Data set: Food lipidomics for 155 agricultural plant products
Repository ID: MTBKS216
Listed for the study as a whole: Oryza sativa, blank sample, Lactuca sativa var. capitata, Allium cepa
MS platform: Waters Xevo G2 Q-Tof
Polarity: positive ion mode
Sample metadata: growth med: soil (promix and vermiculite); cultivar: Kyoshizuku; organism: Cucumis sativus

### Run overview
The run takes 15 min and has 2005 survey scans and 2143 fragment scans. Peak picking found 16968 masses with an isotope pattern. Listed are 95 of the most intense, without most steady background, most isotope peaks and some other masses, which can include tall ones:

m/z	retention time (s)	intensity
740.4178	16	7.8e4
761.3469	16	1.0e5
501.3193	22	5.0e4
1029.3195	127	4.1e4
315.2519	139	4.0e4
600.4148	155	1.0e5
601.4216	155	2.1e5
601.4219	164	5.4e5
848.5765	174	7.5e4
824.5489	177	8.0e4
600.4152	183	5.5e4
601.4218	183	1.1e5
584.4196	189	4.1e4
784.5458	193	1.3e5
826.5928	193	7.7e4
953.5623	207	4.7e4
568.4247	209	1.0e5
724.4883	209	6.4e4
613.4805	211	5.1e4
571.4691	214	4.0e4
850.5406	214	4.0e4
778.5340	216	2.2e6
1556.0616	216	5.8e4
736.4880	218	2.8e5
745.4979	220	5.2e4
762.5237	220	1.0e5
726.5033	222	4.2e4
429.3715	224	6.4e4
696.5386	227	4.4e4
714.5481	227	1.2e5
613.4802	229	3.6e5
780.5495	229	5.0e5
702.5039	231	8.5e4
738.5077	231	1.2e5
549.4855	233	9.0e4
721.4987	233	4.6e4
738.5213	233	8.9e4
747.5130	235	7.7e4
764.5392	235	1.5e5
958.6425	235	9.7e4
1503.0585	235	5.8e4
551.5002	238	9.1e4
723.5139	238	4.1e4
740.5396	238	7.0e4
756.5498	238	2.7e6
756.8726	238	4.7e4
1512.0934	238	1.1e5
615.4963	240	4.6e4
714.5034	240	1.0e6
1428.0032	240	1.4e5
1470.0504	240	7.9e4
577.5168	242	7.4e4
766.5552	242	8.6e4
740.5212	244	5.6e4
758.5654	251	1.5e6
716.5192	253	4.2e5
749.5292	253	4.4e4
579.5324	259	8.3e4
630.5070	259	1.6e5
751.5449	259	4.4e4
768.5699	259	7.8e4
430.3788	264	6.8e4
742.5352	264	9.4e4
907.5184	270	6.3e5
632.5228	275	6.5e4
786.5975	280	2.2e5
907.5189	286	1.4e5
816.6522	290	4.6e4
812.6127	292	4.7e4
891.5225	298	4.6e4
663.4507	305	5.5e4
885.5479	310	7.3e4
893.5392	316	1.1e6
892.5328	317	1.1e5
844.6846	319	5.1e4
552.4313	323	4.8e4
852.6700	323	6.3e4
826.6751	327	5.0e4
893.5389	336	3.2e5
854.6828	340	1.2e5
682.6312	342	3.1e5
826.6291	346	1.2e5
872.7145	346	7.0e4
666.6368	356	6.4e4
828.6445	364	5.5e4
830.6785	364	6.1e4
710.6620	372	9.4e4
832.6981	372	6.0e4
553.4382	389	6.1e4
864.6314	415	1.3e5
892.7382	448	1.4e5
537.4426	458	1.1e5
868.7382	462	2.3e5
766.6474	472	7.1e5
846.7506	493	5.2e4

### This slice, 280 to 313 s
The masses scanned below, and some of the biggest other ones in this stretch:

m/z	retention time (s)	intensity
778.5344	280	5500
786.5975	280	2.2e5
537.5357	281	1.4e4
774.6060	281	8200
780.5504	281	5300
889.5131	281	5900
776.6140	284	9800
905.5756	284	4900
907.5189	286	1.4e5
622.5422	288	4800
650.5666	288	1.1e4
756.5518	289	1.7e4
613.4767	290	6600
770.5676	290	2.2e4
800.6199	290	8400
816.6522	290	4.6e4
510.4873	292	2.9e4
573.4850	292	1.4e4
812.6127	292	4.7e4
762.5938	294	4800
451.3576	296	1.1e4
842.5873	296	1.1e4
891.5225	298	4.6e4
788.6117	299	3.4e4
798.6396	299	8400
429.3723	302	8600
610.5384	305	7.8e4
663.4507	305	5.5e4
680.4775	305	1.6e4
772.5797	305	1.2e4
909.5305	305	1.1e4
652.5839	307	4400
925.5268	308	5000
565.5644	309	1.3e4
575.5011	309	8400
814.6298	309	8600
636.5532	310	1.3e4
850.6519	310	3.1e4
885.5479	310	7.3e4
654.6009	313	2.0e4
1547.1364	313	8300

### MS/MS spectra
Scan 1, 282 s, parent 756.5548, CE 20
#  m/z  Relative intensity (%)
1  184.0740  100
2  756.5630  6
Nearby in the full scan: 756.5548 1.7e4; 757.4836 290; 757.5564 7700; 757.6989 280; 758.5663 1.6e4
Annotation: Ion C42H79NO8P+, likely [M+H]+ of C42H78NO8P; structure open. (p = 0.93) Class: Glycerophospholipids.

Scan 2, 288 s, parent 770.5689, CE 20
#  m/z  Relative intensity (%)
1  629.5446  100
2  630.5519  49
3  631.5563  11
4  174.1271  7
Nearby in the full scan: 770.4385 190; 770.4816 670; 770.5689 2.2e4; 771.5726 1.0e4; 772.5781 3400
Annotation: [M+H]+ of PE 38:3, C43H80NO8P (rule-based lipid annotation). Sum composition; the individual chains are not resolved.

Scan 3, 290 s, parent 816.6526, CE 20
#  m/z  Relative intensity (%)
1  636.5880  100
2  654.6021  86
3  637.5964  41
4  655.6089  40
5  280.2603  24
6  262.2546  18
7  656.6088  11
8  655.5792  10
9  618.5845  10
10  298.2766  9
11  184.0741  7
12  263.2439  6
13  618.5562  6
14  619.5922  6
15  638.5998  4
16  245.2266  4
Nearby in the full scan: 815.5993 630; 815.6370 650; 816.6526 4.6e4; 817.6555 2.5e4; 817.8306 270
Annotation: Losses from the precursor: C6H10O5 to 654.6021, C6H12O6 to 636.5880. Peaks explained: 654.6021 C40H80NO5+, 637.5964 C44H77O2+, 636.5880 C40H78NO4+, 262.2546 C18H32N+. A weak lead: HexCer 40:1;O4, C46H89NO10, [M+H]+. (p = 0.66)

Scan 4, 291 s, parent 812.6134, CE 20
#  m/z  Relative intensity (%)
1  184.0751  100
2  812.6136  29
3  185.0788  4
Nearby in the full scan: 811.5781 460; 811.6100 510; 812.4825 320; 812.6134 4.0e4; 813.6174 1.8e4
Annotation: [M+H]+ of PC 38:3, C46H86NO8P. (p = 0.94)

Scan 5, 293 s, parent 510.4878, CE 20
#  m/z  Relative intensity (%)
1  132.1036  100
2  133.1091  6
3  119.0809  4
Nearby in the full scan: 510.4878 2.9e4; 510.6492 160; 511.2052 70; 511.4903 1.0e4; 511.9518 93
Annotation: Composition C32H64NO3+; not identified further. (p = 1.00) Class: Carboxylic acids and derivatives.

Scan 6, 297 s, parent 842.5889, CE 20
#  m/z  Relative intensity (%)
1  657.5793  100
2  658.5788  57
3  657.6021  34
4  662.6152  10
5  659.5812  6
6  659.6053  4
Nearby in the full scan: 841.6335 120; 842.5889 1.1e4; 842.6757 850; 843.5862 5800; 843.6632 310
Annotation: Lipid: PS 40:3 (C46H84NO10P, [M+H]+).

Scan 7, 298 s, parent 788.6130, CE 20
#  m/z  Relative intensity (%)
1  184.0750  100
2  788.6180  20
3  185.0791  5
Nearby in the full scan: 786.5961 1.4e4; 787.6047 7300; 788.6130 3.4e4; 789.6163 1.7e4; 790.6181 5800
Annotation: Level 3: PC 36:1 | C44H86NO8P | [M+H]+.

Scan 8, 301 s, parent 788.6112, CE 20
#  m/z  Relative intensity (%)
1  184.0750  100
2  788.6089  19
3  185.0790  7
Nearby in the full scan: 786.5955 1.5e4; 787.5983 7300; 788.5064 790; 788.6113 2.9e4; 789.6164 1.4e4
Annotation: Fragments are those of a phosphatidylcholine. Mass fits PC 36:1, C44H86NO8P, as [M+H]+. Sum composition; the individual chains are not resolved.

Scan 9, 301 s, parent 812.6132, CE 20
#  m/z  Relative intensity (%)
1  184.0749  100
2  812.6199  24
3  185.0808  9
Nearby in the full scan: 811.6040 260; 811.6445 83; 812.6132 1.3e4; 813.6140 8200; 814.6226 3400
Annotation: PC 38:3, C46H86NO8P, [M+H]+; phosphatidylcholine by its class-specific fragments.

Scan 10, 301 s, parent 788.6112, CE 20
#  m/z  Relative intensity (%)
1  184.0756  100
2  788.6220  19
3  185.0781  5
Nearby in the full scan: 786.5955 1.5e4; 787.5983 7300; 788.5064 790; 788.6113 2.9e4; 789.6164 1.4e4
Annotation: phosphatidylcholine; PC 36:1; C44H86NO8P; [M+H]+.

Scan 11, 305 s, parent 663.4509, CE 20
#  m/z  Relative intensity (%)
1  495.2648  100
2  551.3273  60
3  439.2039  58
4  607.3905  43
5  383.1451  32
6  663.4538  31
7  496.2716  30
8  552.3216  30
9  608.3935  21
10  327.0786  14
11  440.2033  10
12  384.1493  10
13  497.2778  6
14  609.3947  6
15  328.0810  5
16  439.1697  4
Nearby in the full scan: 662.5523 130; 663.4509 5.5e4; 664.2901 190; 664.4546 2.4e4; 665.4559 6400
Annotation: Assigned product ions: 607.3905 C38H56O4P+, 551.3273 C34H48O4P+, 495.2648 C30H40O4P+, 439.2039 C26H32O4P+. [M+H]+, C42H63O4P, CC(C)(C)c1ccc(OP(=O)(Oc2ccc(C(C)(C)C)cc2C(C)(C)C)Oc2ccc(C(C)(C)C)cc2C(C)(C)C)c(C(C)(C)C)c1, Tris(2,4-di-tert-butylphenyl)phosphate [level 2]. Class: Organic acids and derivatives / Organic phosphoric acids and derivatives.

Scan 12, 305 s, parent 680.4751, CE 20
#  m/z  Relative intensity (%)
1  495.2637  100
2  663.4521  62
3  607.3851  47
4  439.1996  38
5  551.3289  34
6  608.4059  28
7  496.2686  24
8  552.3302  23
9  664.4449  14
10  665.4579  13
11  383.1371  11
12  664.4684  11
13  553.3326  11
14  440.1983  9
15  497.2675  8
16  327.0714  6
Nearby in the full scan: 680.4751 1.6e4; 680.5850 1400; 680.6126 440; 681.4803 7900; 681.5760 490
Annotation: Comes out with scan 11, and together they fit one molecule, C42H63O4P, as [M+H]+ there and [M+NH4]+ here. Losses from the precursor: NH3 to 663.4521. Assigned product ions: 663.4521 C42H64O4P+, 495.2637 C30H40O4P+. [M+NH4]+ of C42H63O4P, probably Tris(2,4-di-tert-butylphenyl)phosphate, CC(C)(C)c1ccc(OP(=O)(Oc2ccc(C(C)(C)C)cc2C(C)(C)C)Oc2ccc(C(C)(C)C)cc2C(C)(C)C)c(C(C)(C)C)c1. (p = 0.83). Class: Organic phosphoric acids and derivatives.
Ranked candidates for C42H63O4P [M+NH4]+:
- Tris(2,4-di-tert-butylphenyl)phosphate, CC(C)(C)c1ccc(OP(=O)(Oc2ccc(C(C)(C)C)cc2C(C)(C)C)Oc2ccc(C(C)(C)C)cc2C(C)(C)C)c(C(C)(C)C)c1 0.83
- none of these 0.17

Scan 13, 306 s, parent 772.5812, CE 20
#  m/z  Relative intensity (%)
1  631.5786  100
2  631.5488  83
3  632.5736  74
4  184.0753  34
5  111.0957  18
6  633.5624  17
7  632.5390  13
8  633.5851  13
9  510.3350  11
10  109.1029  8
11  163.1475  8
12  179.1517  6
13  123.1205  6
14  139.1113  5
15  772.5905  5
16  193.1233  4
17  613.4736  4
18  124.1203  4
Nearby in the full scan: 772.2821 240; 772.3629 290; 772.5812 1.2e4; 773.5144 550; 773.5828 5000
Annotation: A weak lead: PS O-37:1, C43H84NO9P, [M+H-H2O]+. (p = 0.58)

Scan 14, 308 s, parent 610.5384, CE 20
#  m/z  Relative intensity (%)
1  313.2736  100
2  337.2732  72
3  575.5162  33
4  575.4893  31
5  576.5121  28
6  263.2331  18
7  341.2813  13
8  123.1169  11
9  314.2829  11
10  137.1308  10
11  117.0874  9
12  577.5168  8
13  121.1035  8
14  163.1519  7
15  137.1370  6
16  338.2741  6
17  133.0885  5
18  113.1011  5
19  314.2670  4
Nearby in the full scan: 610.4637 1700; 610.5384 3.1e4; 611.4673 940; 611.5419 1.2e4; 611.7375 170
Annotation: Assigned product ions: 337.2732 C21H37O3+, 313.2736 C19H37O3+. Ion C37H72NO5+, likely [M+NH4]+ of C37H68O5; structure open. (p = 0.92) Class: Glycerolipids.

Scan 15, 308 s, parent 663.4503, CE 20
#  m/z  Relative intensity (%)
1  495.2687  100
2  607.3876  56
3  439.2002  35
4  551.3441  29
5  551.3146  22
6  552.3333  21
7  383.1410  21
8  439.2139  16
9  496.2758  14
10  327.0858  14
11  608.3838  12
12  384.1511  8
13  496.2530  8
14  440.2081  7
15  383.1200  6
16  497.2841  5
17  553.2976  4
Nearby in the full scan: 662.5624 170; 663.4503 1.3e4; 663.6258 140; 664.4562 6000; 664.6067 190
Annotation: Losses from the precursor: C4H8 to 607.3876. Assigned ions: 607.3876 C38H56O4P+, 495.2687 C30H40O4P+, 439.2002 C26H32O4P+, 383.1410 C22H24O4P+. Ion formula probably C42H64O4P+. (p = 0.88). Class: Organic phosphoric acids and derivatives.
Ranked candidates for C42H63O4P [M+H]+:
- Tris(2,4-di-tert-butylphenyl)phosphate, CC(C)(C)c1ccc(OP(=O)(Oc2ccc(C(C)(C)C)cc2C(C)(C)C)Oc2ccc(C(C)(C)C)cc2C(C)(C)C)c(C(C)(C)C)c1 0.19
- tris(2,6-ditert-butylphenyl) phosphate, CC(C)(C)c1cccc(C(C)(C)C)c1OP(=O)(Oc1c(C(C)(C)C)cccc1C(C)(C)C)Oc1c(C(C)(C)C)cccc1C(C)(C)C 0.04
- none of these 0.77

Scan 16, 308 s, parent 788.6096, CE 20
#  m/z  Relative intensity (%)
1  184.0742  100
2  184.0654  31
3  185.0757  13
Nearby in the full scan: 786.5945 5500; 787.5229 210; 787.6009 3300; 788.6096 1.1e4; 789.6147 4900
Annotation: Ion C44H87NO8P+, likely [M+H]+ of C44H86NO8P; structure open. A better scan would help confirm this. (p = 0.82)

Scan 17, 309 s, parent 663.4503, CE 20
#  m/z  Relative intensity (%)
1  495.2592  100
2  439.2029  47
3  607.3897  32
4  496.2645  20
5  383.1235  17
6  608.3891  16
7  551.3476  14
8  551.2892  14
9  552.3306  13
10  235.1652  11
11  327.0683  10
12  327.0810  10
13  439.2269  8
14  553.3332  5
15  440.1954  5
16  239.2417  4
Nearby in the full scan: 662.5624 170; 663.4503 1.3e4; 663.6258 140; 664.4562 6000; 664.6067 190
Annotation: Losses from the precursor: C4H8 to 607.3897. Composition C42H64O4P+; not identified further. A better scan would help confirm this. Much of the strong signal is not assigned to this ion.

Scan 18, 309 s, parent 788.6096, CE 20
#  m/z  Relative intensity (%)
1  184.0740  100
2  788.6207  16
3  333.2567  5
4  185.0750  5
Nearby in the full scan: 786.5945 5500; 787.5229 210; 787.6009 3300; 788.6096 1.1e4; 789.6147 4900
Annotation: Ion C44H87NO8P+, likely [M+H]+ of C44H86NO8P; structure open. (p = 0.86) Class: Glycerophospholipids. A better scan would help confirm this.

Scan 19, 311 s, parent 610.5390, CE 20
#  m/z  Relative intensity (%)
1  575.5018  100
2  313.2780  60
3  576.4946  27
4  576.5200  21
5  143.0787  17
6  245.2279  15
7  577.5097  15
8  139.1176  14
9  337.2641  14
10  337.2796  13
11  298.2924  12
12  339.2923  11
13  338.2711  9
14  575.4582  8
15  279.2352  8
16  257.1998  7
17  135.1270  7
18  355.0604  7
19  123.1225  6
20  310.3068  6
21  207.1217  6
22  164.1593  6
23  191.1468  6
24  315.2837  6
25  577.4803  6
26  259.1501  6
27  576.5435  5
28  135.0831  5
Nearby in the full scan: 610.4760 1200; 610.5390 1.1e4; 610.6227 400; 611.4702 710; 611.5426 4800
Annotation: Losses from the precursor: H2O + NH3 to 575.5018. Assigned ions: 576.4946 C36H66NO4+, 575.5018 C37H67O4+, 339.2923 C21H39O3+, 245.2279 C18H29+. Ion formula probably C37H72NO5+. (p = 0.84) Class: Glycerolipids.

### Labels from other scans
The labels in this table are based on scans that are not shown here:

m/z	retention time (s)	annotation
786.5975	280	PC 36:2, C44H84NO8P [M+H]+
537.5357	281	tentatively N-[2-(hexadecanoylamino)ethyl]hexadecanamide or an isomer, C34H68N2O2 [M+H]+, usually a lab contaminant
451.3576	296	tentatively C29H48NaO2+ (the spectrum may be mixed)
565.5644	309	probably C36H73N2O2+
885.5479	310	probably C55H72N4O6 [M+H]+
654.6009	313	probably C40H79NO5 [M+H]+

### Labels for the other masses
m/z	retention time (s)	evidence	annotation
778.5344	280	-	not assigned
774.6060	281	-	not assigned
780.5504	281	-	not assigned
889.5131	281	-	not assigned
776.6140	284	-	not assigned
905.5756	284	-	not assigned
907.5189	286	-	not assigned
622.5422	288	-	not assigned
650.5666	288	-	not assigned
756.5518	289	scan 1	probably C42H78NO8P [M+H]+
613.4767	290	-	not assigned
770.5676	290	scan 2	PE 38:3, C43H80NO8P [M+H]+
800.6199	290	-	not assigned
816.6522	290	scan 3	tentatively HexCer 40:1;O4, C46H89NO10 [M+H]+
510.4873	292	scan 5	C32H64NO3+
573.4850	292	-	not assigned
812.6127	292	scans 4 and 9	PC 38:3, C46H86NO8P [M+H]+
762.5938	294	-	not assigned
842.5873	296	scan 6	PS 40:3, C46H84NO10P [M+H]+
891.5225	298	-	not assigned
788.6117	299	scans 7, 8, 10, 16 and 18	PC 36:1, C44H86NO8P [M+H]+
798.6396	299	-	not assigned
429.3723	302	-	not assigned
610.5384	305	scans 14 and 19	probably C37H68O5 [M+NH4]+
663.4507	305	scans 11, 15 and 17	putatively Tris(2,4-di-tert-butylphenyl)phosphate, C42H63O4P [M+H]+, usually a lab contaminant
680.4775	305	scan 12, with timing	probably [M+NH4]+ of the molecule that gives 663.4507 (putatively Tris(2,4-di-tert-butylphenyl)phosphate), usually a lab contaminant
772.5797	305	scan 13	tentatively PS O-37:1, C43H84NO9P [M+H-H2O]+
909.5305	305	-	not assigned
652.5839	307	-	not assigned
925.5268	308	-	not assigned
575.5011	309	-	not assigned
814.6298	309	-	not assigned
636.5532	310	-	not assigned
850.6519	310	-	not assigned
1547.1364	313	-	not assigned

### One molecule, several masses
- At 305 s, 2 masses probably come from one molecule, putatively Tris(2,4-di-tert-butylphenyl)phosphate (C42H63O4P), usually a lab contaminant: 663.4507 [M+H]+ and 680.4775 [M+NH4]+.